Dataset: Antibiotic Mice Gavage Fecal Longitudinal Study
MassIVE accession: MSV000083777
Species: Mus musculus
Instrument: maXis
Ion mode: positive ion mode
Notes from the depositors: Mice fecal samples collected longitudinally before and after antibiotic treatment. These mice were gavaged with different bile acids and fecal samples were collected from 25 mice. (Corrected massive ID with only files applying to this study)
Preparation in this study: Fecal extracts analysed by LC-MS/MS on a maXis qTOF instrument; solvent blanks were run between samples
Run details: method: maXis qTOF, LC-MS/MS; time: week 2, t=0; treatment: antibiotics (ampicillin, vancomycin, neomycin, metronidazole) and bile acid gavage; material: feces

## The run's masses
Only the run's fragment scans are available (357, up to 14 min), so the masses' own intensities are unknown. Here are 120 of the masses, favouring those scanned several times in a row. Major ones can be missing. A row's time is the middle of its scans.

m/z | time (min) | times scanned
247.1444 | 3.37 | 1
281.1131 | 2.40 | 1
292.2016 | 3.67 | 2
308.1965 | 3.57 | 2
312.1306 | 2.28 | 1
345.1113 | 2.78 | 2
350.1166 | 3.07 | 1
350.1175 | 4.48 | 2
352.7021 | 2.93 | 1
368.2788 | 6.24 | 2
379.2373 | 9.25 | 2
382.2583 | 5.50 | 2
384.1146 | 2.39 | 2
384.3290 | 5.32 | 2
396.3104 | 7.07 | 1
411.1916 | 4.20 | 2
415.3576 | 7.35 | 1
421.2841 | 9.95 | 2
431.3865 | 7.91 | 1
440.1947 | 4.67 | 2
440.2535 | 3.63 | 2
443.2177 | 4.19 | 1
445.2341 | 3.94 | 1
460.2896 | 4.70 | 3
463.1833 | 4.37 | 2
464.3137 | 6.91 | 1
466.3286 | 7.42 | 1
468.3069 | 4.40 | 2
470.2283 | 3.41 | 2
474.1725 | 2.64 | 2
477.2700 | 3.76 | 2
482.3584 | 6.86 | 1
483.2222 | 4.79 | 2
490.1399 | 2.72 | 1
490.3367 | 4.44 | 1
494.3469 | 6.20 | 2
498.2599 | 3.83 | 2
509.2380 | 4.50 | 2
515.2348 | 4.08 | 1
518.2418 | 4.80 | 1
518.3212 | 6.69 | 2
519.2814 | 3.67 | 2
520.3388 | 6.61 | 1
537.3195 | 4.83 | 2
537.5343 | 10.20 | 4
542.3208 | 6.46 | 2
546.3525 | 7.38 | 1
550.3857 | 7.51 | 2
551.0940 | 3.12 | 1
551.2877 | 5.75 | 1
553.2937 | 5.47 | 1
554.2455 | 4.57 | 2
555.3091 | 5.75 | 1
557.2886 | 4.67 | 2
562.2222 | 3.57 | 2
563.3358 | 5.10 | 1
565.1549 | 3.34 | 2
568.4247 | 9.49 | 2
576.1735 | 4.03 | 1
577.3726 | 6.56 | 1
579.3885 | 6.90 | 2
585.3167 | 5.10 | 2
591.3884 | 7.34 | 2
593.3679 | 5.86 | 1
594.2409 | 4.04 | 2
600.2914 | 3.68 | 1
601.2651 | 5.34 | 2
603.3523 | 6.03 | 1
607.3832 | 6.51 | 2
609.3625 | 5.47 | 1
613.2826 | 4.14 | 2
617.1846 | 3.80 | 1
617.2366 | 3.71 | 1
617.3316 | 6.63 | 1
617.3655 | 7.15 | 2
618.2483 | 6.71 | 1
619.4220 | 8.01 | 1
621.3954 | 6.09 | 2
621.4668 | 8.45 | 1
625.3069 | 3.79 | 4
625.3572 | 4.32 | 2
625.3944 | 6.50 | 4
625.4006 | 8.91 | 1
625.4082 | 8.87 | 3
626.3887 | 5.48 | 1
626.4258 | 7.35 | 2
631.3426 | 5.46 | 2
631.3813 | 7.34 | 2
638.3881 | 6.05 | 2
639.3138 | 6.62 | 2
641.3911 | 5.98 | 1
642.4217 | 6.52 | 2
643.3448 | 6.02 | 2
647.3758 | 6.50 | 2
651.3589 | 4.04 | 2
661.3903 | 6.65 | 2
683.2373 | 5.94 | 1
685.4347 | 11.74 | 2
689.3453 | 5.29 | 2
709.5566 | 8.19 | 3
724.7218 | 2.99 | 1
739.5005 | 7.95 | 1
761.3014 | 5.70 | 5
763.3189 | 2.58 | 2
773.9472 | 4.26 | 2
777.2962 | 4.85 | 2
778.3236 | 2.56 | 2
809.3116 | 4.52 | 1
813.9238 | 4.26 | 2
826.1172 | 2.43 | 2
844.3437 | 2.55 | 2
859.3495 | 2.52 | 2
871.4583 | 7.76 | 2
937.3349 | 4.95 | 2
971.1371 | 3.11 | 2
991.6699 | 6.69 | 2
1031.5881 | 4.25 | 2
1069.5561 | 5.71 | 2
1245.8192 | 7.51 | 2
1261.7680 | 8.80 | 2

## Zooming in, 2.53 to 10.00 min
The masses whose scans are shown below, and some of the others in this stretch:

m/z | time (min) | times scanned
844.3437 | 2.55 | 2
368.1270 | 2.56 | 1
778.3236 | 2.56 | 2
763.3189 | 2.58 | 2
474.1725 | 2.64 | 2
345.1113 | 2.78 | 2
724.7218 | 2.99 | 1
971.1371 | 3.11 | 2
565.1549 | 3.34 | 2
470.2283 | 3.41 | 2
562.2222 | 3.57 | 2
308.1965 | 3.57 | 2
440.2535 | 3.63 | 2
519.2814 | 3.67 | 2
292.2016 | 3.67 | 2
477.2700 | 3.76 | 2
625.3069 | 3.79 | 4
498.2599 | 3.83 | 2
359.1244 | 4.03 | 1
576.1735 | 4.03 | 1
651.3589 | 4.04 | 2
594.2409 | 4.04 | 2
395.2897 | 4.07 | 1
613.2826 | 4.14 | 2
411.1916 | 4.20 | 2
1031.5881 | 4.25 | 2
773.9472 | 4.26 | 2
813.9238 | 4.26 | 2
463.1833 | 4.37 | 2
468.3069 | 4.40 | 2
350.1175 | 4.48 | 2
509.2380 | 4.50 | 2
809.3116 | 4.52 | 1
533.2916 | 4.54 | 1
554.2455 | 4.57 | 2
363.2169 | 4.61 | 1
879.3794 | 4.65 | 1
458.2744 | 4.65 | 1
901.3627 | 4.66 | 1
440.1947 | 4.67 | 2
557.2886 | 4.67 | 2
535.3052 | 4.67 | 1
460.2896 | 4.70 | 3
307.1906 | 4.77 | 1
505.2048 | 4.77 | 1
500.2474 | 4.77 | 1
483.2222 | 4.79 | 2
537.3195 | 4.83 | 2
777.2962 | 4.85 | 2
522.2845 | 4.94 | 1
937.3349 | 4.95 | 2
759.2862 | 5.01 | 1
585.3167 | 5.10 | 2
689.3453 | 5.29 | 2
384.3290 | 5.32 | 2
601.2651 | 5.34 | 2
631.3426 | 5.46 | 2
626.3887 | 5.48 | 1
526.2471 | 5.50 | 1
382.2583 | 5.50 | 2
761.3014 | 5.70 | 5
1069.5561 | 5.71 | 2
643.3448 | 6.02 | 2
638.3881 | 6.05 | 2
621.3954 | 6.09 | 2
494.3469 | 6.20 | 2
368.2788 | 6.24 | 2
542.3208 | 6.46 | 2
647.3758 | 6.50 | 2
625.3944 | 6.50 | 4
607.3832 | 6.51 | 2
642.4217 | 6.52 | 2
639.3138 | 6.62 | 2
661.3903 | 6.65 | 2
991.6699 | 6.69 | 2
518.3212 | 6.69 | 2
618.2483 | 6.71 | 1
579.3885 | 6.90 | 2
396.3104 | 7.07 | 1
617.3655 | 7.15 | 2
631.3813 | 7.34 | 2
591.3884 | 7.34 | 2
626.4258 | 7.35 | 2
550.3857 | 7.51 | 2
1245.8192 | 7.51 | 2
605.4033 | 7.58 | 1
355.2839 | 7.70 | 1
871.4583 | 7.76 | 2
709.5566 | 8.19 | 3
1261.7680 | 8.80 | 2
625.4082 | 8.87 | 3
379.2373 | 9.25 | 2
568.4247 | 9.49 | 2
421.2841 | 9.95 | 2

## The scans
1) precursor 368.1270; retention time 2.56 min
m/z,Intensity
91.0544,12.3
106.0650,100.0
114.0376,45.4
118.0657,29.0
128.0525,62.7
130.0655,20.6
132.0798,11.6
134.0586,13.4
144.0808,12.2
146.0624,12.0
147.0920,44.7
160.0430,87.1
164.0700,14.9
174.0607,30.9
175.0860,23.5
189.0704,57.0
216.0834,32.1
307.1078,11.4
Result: C16H22N3O5S+; most likely C16H21N3O5S as [M+H]+. No structure assigned. (p = 0.94). Likely class: Carboxylic acids and derivatives.
Candidates for C16H21N3O5S [M+H]+, with the chance of each:
CC1(C)SC(C(NC(=O)C(N)c2ccccc2)C(=O)O)NC1C(=O)O, p=0.48
not listed, p=0.52
Peaks:
216.0834 C13H14NS+
189.0704 C15H9+
175.0860 C10H11N2O+
164.0700 C9H10NO2+
160.0430 C6H10NO2S+
147.0920 C9H11N2+
146.0624 C6H12NOS+
144.0808 C10H10N+
132.0798 C9H10N+
130.0655 C9H8N+
128.0525 C6H10NS+
118.0657 C8H8N+
114.0376 C5H8NS+
106.0650 C7H8N+
91.0544 C7H7+

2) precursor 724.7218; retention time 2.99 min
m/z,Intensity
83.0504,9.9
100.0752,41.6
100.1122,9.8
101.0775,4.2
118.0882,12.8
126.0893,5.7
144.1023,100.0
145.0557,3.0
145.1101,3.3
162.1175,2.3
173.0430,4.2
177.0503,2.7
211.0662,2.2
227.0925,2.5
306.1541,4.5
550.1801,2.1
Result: Fragments with one fitting formula: 144.1023 C7H14NO2+, 100.1122 C6H14N+. No confident formula. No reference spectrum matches.

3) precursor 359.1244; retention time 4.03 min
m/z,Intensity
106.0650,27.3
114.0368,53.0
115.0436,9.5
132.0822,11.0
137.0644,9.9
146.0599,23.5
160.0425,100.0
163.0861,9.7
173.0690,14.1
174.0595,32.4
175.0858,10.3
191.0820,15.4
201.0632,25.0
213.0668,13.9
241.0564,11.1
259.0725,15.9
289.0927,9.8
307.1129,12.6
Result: Mass differences fit C6H10O4 to 213.0668. Fragments with one fitting formula: 106.0650 C7H8N+. No confident formula. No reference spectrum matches.

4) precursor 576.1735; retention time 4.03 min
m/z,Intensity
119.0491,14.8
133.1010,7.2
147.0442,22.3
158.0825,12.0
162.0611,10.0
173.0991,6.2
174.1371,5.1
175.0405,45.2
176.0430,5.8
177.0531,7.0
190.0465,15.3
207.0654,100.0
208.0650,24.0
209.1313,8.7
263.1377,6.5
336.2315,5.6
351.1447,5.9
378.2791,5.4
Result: Ion formula probably C27H30NO13+. A better scan would help confirm this. (p = 0.83).
Peaks:
351.1447 C18H23O7+
209.1313 C16H17+
207.0654 C11H11O4+
147.0442 C9H7O2+
133.1010 C10H13+
119.0491 C8H7O+

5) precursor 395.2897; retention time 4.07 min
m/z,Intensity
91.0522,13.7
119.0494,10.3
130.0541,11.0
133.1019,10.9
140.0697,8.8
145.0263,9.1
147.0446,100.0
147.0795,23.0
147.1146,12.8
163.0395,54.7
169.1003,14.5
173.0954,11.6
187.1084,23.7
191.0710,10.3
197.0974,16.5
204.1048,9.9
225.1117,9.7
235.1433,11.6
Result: Fragments with one fitting formula: 169.1003 C13H13+, 133.1019 C10H13+. No confident formula. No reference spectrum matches.

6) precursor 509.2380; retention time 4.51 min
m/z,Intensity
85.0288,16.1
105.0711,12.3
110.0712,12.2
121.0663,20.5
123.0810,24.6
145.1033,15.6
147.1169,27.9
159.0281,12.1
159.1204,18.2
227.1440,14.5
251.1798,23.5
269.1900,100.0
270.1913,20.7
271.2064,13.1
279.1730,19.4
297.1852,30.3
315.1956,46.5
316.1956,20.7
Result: Ion formula probably C26H37O10+. (p = 0.69).
Peaks:
315.1956 C20H27O3+
297.1852 C20H25O2+
279.1730 C20H23O+
271.2064 C19H27O+
269.1900 C19H25O+
251.1798 C19H23+
227.1440 C16H19O+
159.0281 C6H7O5+
147.1169 C11H15+
123.0810 C8H11O+
85.0288 C4H5O2+

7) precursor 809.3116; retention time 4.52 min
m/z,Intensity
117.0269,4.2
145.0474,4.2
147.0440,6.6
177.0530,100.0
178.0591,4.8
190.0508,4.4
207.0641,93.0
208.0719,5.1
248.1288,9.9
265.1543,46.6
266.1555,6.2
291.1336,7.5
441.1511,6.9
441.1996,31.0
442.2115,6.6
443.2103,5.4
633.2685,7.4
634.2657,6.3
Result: Ion formula probably C41H49N2O15+. (p = 0.85).
Peaks:
441.1996 C24H29N2O6+
291.1336 C15H19N2O4+
265.1543 C14H21N2O3+
248.1288 C14H18NO3+
207.0641 C11H11O4+
190.0508 C10H8NO3+
147.0440 C9H7O2+

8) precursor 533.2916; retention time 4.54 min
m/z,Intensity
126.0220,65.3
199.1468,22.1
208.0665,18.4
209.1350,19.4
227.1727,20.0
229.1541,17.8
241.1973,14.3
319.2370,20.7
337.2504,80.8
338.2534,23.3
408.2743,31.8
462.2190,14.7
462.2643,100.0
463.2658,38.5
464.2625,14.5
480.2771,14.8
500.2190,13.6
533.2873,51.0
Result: No confident formula. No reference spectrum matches.

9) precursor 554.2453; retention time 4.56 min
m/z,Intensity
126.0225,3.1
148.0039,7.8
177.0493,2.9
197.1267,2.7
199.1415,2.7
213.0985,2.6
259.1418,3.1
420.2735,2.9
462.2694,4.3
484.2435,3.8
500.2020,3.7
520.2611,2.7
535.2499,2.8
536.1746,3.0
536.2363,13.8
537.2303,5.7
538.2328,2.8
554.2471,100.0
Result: Mass differences fit H2O to 536.2363. No confident formula. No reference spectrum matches.

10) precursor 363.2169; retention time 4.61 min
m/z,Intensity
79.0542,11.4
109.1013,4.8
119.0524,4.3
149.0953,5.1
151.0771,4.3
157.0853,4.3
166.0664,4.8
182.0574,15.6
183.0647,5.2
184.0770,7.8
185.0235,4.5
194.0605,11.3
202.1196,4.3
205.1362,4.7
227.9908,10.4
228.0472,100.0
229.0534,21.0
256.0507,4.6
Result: Ion formula probably C21H31O5+. A better scan would help confirm this. Some main peaks are unassigned, so the spectrum may be mixed.

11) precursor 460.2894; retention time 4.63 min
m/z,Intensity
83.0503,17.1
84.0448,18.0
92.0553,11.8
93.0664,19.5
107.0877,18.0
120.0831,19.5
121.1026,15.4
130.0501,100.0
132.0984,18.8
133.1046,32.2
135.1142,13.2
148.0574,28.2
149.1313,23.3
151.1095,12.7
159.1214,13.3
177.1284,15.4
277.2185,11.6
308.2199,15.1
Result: Ion formula probably C23H42NO8+.

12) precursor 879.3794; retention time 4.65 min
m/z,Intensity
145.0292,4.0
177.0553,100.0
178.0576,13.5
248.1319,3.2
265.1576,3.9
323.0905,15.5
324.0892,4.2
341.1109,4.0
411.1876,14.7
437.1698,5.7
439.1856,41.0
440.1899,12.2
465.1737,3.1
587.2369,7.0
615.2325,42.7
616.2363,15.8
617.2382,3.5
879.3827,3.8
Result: C48H55N4O12+; most likely C48H54N4O12 as [M+H]+. No structure assigned. (p = 0.74).
Peaks:
879.3827 C48H55N4O12+ (precursor)
439.1856 C24H27N2O6+
437.1698 C24H25N2O6+
324.0892 C6H18N3O12+
177.0553 C10H9O3+
145.0292 C9H5O2+

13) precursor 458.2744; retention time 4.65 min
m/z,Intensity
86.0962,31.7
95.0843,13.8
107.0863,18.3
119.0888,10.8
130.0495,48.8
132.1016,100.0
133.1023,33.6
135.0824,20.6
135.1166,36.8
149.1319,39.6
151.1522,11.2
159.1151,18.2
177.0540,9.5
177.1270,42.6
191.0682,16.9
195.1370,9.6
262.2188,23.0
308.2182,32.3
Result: The ion is C23H40NO8+. (p = 0.96). Likely class: Carboxylic acids and derivatives. A better scan would help confirm this.
Peaks:
195.1370 C12H19O2+
177.1270 C12H17O+
177.0540 C10H9O3+
149.1319 C11H17+
135.1166 C10H15+
132.1016 C6H14NO2+
130.0495 C5H8NO3+
107.0863 C8H11+
86.0962 C5H12N+

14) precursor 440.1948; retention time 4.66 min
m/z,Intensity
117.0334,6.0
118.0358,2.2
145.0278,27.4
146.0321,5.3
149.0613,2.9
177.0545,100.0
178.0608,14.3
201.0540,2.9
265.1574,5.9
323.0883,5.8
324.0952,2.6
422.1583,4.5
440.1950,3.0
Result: Reads as metal adduct ion. (p = 0.59)

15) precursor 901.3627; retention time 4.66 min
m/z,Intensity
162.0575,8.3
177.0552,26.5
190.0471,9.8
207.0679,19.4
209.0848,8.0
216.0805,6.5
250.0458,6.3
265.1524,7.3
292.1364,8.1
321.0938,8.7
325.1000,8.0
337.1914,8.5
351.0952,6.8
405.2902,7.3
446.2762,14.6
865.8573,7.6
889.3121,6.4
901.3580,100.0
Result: Elutes with scan 12, and the two masses fit one molecule, C48H54N4O12, as [M+H]+ there and [M+Na]+ here. So this ion is probably C48H54N4NaO12+.
Peaks:
901.3580 C48H54N4NaO12+ (precursor)
405.2902 C27H37N2O+
292.1364 C10H23NNaO7+
265.1524 C12H22N2NaO3+
216.0805 C16H10N+
207.0679 C14H9NO+•
190.0471 C8H9NNaO3+
177.0552 C10H9O3+

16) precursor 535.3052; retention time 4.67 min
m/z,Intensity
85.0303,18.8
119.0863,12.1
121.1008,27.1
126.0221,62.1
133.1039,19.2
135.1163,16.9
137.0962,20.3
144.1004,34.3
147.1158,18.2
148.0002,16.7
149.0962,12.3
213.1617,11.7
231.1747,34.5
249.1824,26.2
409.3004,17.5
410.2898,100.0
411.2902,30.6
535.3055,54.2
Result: C25H47N2O8S+; most likely C25H46N2O8S as [M+H]+. No structure assigned. (p = 0.78).
Candidates for C25H46N2O8S [M+H]+, with the chance of each:
C[N+](C)(C)CC(CC(=O)[O-])OC(=O)CCCCCCCC=CCCCCCC(=O)NCCS(=O)(=O)O (in silico), p=0.18
not listed, p=0.82
Peaks:
535.3055 C25H47N2O8S+ (precursor)
410.2898 C23H40NO5+
231.1747 C16H23O+
149.0962 C10H13O+
147.1158 C11H15+
137.0962 C9H13O+
135.1163 C10H15+
133.1039 C7H17S+
126.0221 C2H8NO3S+
121.1008 C9H13+
119.0863 C9H11+

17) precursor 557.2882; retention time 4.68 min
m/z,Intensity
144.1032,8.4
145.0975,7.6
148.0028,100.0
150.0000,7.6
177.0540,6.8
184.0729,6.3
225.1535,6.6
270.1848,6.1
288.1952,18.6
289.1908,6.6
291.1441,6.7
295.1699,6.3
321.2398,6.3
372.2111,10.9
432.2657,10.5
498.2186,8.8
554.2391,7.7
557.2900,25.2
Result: Appears at about the same time as scan 16, and together they fit one molecule, C25H46N2O8S, as [M+H]+ there and [M+Na]+ here. The ion is then C25H46N2NaO8S+.
Peaks:
557.2900 C25H46N2NaO8S+ (precursor)
291.1441 C13H23O7+
288.1952 C18H26NO2+
177.0540 C10H9O3+

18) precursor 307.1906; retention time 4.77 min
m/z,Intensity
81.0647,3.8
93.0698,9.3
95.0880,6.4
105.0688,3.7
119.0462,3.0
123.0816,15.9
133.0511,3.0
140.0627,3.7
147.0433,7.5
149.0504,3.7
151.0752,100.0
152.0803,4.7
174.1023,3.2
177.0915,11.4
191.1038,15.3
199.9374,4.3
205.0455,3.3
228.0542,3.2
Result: C18H27O4+; most likely C18H26O4 as [M+H]+. No structure assigned. A better scan would help confirm this. (p = 0.74).
Candidates for C18H26O4 [M+H]+, with the chance of each:
5'-Carboxy-gamma-chromanol, Cc1c(O)cc2c(c1C)OC(C)(CCCC(C)C(=O)O)CC2, p=0.29
not listed, p=0.71
Peaks:
177.0915 C11H13O2+
151.0752 C9H11O2+
147.0433 C9H7O2+
93.0698 C7H9+

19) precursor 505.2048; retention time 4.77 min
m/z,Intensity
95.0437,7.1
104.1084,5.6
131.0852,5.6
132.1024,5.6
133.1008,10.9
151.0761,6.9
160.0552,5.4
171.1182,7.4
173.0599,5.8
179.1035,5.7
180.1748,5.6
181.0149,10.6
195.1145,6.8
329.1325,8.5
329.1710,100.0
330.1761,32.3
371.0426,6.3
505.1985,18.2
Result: The ion is C24H34NaO10+. A better scan would help confirm this. (p = 0.91).
Peaks:
505.1985 C24H34NaO10+ (precursor)
329.1710 C18H26NaO4+
179.1035 C9H16NaO2+
173.0599 C11H9O2+
151.0761 C9H11O2+
133.1008 C10H13+
131.0852 C10H11+

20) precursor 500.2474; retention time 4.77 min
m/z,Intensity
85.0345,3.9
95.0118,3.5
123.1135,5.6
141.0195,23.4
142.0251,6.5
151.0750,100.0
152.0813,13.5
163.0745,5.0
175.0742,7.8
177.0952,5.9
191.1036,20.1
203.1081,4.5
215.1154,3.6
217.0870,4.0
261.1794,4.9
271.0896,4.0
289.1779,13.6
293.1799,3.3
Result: C24H38NO10+; most likely C24H34O10 as [M+NH4]+. No structure assigned. A better scan would help confirm this. (p = 0.89).
Peaks:
289.1779 C18H25O3+
175.0742 C11H11O2+
163.0745 C10H11O2+
151.0750 C9H11O2+

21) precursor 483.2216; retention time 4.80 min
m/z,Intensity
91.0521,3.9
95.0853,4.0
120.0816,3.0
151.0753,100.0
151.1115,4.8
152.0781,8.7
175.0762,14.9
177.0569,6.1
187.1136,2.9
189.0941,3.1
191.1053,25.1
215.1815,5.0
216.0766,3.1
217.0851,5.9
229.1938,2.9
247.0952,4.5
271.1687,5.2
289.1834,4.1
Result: Appears at about the same time as scan 20, and the two masses fit one molecule, C24H34O10, as [M+NH4]+ there and [M+H]+ here. The ion is then C24H35O10+.
Peaks:
271.1687 C18H23O2+
247.0952 C14H15O4+
217.0851 C13H13O3+
191.1053 C12H15O2+
175.0762 C11H11O2+
151.1115 C10H15O+
151.0753 C9H11O2+
95.0853 C7H11+

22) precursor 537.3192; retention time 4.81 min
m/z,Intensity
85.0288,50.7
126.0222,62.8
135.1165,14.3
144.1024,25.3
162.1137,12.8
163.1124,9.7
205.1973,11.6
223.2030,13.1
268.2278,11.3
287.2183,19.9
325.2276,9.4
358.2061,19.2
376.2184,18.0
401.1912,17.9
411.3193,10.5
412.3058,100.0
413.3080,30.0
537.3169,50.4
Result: C25H49N2O8S+; most likely C25H48N2O8S as [M+H]+. No structure assigned. (p = 0.90). Likely class: Fatty Acyls.
Candidates for C25H48N2O8S [M+H]+, with the chance of each:
C[N+](C)(C)CC(CC(=O)[O-])OC(=O)CCCCCCCCCCCCCCC(=O)NCCS(=O)(=O)O (in silico), p=0.22
not listed, p=0.78
Peaks:
537.3169 C25H49N2O8S+ (precursor)
412.3058 C23H42NO5+
411.3193 C23H43N2O4+
358.2061 C18H32NO4S+
268.2278 C16H30NO2+
163.1124 C11H15O+
144.1024 C7H14NO2+
135.1165 C10H15+
126.0222 C2H8NO3S+
85.0288 C4H5O2+

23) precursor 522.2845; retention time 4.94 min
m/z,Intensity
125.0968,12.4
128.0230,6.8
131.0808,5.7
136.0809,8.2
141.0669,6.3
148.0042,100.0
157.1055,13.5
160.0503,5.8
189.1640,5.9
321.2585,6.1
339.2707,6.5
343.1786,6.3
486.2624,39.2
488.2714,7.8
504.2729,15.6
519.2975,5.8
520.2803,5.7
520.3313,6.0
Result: The ion is C26H45NNaO6S+. (p = 1.00). Likely class: Steroids and steroid derivatives.
Candidates for C26H45NO6S [M+Na]+, with the chance of each:
Taurodeoxycholic acid, CC(CCC(=O)NCCS(=O)(=O)O)C1CCC2C3CCC4CC(O)CCC4(C)C3CC(O)C12C, p=0.11
Taurochenodeoxycholic acid, CC(CCC(=O)NCCS(=O)(=O)O)C1CCC2C3C(O)CC4CC(O)CCC4(C)C3CCC12C, p=0.05
not listed, p=0.84
Peaks:
504.2729 C26H43NNaO5S+ (loss of H2O)
189.1640 C14H21+
148.0042 C2H7NNaO3S+
125.0968 C8H13O+

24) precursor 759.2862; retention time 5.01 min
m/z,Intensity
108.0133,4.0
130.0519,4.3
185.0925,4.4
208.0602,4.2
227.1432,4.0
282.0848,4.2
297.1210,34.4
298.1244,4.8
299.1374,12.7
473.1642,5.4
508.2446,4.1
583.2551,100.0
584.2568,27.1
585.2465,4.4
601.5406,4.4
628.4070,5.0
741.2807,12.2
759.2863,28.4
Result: C39H43N4O12+; most likely C39H42N4O12 as [M+H]+. No structure assigned. (p = 0.90). Likely class: Tetrapyrroles and derivatives.
Peaks:
759.2863 C39H43N4O12+ (precursor)
583.2551 C33H35N4O6+
299.1374 C17H19N2O3+
227.1432 C16H19O+
208.0602 C10H10NO4+
185.0925 C8H13N2O3+

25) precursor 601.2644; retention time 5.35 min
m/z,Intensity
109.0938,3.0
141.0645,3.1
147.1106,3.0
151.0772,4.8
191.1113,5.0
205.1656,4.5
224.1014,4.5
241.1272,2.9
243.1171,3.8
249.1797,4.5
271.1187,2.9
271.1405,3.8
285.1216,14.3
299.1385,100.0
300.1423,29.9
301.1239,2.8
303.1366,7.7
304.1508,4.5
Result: The ion is C33H37N4O7+. (p = 0.95). Likely class: Tetrapyrroles and derivatives.
Peaks:
304.1508 C12H22N3O6+
303.1366 C21H19O2+
299.1385 C17H19N2O3+
285.1216 C16H17N2O3+
249.1797 C11H25N2O4+
224.1014 C10H14N3O3+
205.1656 C8H21N4O2+

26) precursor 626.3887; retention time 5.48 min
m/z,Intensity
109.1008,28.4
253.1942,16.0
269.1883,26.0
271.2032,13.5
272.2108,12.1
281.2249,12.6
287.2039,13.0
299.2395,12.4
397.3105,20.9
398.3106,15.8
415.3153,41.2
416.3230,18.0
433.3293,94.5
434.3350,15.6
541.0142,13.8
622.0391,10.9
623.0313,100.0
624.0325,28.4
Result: C33H56NO10+; most likely C33H52O10 as [M+NH4]+. No structure assigned.

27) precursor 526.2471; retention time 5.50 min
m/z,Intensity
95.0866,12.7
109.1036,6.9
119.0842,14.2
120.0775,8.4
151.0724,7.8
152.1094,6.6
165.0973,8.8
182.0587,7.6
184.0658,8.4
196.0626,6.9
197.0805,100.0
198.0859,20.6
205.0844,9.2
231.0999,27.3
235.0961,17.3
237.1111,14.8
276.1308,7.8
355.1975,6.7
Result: No confident formula. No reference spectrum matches.

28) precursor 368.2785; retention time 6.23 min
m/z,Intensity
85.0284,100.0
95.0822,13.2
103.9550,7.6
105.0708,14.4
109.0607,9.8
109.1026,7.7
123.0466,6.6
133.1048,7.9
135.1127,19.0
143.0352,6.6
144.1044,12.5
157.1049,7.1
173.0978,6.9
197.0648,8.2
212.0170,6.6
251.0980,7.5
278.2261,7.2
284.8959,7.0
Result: The ion is C21H38NO4+. (p = 0.99). Likely class: Fatty Acyls.
Peaks:
105.0708 C8H9+
85.0284 C4H5O2+

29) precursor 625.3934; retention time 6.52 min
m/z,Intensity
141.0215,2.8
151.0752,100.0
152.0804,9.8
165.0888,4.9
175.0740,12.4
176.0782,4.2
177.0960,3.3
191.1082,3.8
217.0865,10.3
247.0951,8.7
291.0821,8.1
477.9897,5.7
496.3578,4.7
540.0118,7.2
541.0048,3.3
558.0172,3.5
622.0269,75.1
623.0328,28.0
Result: C34H57O10+; most likely C34H56O10 as [M+H]+. No structure assigned. (p = 0.90). Likely class: Prenol lipids.
Peaks:
247.0951 C14H15O4+
217.0865 C13H13O3+
175.0740 C11H11O2+
151.0752 C9H11O2+

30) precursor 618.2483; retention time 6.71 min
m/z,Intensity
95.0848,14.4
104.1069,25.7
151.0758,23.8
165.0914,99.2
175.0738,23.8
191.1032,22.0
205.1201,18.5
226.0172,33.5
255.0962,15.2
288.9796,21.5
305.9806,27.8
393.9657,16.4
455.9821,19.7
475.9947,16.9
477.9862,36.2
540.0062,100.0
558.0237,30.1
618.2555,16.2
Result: Fragments with one fitting formula: 104.1069 C5H14NO+, 95.0848 C7H11+. No confident formula. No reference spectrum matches.

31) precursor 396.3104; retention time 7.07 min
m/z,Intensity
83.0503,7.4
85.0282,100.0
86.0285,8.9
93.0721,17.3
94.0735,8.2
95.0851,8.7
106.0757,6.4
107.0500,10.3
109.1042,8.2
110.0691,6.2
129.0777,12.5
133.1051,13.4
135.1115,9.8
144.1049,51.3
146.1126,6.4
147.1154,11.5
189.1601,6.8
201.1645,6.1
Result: The ion is C23H42NO4+. (p = 0.99). Likely class: Fatty Acyls.
Peaks:
201.1645 C15H21+
95.0851 C7H11+
85.0282 C4H5O2+

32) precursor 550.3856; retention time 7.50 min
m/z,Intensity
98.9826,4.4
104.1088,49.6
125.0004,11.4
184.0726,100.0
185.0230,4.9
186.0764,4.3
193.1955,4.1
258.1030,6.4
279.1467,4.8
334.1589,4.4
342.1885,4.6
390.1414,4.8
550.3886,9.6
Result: Lipid LPC 20:1 (C28H56NO7P, [M+H]+); chains and positions are not fixed. (p = 0.96).
Peaks:
550.3886 C28H57NO7P+ (precursor)
193.1955 C14H25+
184.0726 C5H15NO4P+
125.0004 C2H6O4P+

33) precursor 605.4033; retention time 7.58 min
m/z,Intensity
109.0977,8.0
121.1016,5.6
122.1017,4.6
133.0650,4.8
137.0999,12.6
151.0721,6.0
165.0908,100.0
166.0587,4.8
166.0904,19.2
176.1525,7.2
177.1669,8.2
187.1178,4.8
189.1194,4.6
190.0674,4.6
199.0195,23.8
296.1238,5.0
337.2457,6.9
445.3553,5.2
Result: The ion is C35H57O8+. (p = 0.94). Likely class: Prenol lipids.
Peaks:
165.0908 C10H13O2+
133.0650 C9H9O+
121.1016 C9H13+

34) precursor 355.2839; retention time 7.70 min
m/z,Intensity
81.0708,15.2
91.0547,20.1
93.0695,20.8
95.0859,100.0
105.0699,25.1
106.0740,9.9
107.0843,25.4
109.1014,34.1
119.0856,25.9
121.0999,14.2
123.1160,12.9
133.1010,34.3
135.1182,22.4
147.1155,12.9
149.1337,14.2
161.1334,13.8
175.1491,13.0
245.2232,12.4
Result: C21H39O4+; most likely C21H38O4 as [M+H]+. No structure assigned. (p = 0.96). Likely class: Fatty Acyls.
Peaks:
133.1010 C10H13+
123.1160 C9H15+
119.0856 C9H11+
109.1014 C8H13+
107.0843 C8H11+
105.0699 C8H9+
95.0859 C7H11+
93.0695 C7H9+
91.0547 C7H7+

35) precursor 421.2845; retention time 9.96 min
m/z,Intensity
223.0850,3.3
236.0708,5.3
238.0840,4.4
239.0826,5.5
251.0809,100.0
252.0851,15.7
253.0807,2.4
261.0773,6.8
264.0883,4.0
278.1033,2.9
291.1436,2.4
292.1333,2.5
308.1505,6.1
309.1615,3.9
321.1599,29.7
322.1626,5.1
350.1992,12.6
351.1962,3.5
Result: C27H37N2O2+; most likely C27H36N2O2 as [M+H]+. No structure assigned. (p = 0.96). Likely class: Anthracenes.
Candidates for C27H36N2O2 [M+H]+, with the chance of each:
1-(2-ethylhexylamino)-4-(pentylamino)anthracene-9,10-dione, CCCCCNc1ccc(NCC(CC)CCCC)c2c1C(=O)c1ccccc1C2=O, p=0.10
CCCCCCCCNc1ccc(NCCCCC)c2c1C(=O)c1ccccc1C2=O (in silico), p=0.09
CCCCC(CC)CNc1ccc(NCCC(C)C)c2c1C(=O)c1ccccc1C2=O, p=0.09
not listed, p=0.72
Peaks:
350.1992 C22H26N2O2+•
321.1599 C20H21N2O2+
251.0809 C15H11N2O2+
239.0826 C14H11N2O2+
236.0708 C15H10NO2+

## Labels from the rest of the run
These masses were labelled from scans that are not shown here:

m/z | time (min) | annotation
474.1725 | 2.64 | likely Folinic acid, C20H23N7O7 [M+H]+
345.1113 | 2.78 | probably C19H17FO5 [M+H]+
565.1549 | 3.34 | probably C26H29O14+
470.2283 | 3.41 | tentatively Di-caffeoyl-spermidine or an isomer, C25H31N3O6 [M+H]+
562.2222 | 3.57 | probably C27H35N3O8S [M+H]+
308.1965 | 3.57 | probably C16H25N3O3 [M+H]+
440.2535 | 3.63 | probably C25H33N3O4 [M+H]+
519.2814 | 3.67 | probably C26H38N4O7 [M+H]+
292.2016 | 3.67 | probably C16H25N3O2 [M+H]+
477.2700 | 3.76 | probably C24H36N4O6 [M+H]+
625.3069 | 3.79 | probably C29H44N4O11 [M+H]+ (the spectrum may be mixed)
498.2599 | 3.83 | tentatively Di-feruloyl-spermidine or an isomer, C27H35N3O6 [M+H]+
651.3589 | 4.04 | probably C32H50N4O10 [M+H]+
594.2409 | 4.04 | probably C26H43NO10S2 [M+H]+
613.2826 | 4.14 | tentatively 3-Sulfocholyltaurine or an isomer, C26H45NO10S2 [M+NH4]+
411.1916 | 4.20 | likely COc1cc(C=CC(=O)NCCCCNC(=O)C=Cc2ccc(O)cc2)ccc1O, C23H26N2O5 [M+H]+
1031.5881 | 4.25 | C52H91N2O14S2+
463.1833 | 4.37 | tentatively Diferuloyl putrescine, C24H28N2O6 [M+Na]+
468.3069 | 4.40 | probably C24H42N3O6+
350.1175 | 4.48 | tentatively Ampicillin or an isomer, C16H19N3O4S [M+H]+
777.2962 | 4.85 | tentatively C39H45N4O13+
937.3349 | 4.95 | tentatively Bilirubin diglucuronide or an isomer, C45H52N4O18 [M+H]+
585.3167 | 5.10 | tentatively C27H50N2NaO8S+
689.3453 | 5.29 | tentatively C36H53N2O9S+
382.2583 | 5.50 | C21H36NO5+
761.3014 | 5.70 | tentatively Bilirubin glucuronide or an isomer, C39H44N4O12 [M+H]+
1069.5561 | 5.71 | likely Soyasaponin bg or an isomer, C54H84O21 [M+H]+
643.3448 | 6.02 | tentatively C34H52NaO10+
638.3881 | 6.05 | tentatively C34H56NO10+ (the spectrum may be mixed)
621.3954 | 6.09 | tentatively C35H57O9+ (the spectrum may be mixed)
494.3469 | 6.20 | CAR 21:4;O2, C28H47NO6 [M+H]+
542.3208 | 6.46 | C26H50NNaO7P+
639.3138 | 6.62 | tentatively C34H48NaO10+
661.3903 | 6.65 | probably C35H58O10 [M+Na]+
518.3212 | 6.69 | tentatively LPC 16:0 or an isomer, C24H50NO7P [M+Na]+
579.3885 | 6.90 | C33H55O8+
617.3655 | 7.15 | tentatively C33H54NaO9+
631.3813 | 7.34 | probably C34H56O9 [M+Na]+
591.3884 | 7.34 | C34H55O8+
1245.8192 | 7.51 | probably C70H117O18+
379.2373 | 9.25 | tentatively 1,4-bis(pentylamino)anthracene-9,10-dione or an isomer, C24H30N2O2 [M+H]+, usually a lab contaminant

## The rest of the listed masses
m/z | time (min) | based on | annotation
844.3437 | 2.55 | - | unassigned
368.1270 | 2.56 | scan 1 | probably C16H21N3O5S [M+H]+
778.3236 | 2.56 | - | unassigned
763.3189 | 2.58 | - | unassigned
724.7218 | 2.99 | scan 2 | unassigned
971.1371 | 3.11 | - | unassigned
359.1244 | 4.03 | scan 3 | unassigned
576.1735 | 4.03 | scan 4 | tentatively C27H30NO13+
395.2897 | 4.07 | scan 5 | unassigned
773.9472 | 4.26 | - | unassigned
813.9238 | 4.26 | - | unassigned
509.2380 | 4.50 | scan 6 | tentatively C26H37O10+
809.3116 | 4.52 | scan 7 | tentatively C41H49N2O15+
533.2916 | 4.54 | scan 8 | unassigned
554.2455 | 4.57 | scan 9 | unassigned
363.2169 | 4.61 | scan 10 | tentatively C21H31O5+ (the spectrum may be mixed)
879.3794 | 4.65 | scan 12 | probably C48H54N4O12 [M+H]+
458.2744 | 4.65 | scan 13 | probably C23H40NO8+
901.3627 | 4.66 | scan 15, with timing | probably [M+Na]+ of the molecule that gives 879.3794 (C48H54N4O12)
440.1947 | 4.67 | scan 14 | probably a metal adduct ion
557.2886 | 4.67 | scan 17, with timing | probably [M+Na]+ of the molecule that gives 535.3052 (C25H46N2O8S)
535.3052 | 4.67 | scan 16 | probably C25H46N2O8S [M+H]+
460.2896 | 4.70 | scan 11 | tentatively C23H42NO8+
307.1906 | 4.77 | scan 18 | probably C18H26O4 [M+H]+
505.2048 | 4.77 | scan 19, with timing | probably [M+Na]+ of the molecule that gives 483.2222 (C24H34O10)
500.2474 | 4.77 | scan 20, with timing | probably [M+NH4]+ of the molecule that gives 483.2222 (C24H34O10)
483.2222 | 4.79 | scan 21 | probably C24H34O10 [M+H]+
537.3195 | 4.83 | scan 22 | probably C25H48N2O8S [M+H]+
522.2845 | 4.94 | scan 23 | C26H45NNaO6S+
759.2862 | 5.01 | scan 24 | probably C39H42N4O12 [M+H]+
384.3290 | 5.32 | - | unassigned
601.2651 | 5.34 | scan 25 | C33H37N4O7+
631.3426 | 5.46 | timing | probably [M+Na]+ of the molecule that gives 626.3887 (C33H52O10)
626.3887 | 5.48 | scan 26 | probably C33H52O10 [M+NH4]+
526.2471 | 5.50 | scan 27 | unassigned
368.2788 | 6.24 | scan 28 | C21H38NO4+
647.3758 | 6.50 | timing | probably [M+Na]+ of the molecule that gives 625.3944 (C34H56O10)
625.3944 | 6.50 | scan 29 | probably C34H56O10 [M+H]+
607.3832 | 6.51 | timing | probably [M+H-H2O]+ of the molecule that gives 625.3944 (C34H56O10)
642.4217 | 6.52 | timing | probably [M+NH4]+ of the molecule that gives 625.3944 (C34H56O10)
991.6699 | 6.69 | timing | probably [2M+H]+ of the molecule that gives 518.3212 (tentatively LPC 16:0 or an isomer)
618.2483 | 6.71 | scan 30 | unassigned
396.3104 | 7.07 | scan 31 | C23H42NO4+
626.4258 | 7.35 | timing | probably [M+NH4]+ of the molecule that gives 631.3813 (C34H56O9)
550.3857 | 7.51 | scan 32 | LPC 20:1, C28H56NO7P [M+H]+
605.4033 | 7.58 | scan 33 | C35H57O8+
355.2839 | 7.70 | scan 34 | probably C21H38O4 [M+H]+
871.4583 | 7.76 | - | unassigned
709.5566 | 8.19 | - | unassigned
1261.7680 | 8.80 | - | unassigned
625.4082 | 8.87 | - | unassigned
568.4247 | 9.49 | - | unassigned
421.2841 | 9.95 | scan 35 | probably C27H36N2O2 [M+H]+

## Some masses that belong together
- At 4.65 min, 2 masses probably come from one molecule, C48H54N4O12: 879.3794 [M+H]+ and 901.3627 [M+Na]+.
- At 4.67 min, 2 masses probably come from one molecule, C25H46N2O8S: 535.3052 [M+H]+ and 557.2886 [M+Na]+.
- At 4.79 min, 3 masses probably come from one molecule, C24H34O10: 483.2222 [M+H]+, 505.2048 [M+Na]+ and 500.2474 [M+NH4]+.
- At 5.48 min, 2 masses probably come from one molecule, C33H52O10: 626.3887 [M+NH4]+ and 631.3426 [M+Na]+.
- At 6.50 min, 4 masses probably come from one molecule, C34H56O10: 625.3944 [M+H]+, 647.3758 [M+Na]+, 642.4217 [M+NH4]+ and 607.3832 [M+H-H2O]+.
- At 6.69 min, 2 masses probably come from one molecule, tentatively LPC 16:0 or an isomer (C24H50NO7P): 518.3212 [M+Na]+ and 991.6699 [2M+H]+.
- At 7.34 min, 2 masses probably come from one molecule, C34H56O9: 631.3813 [M+Na]+ and 626.4258 [M+NH4]+.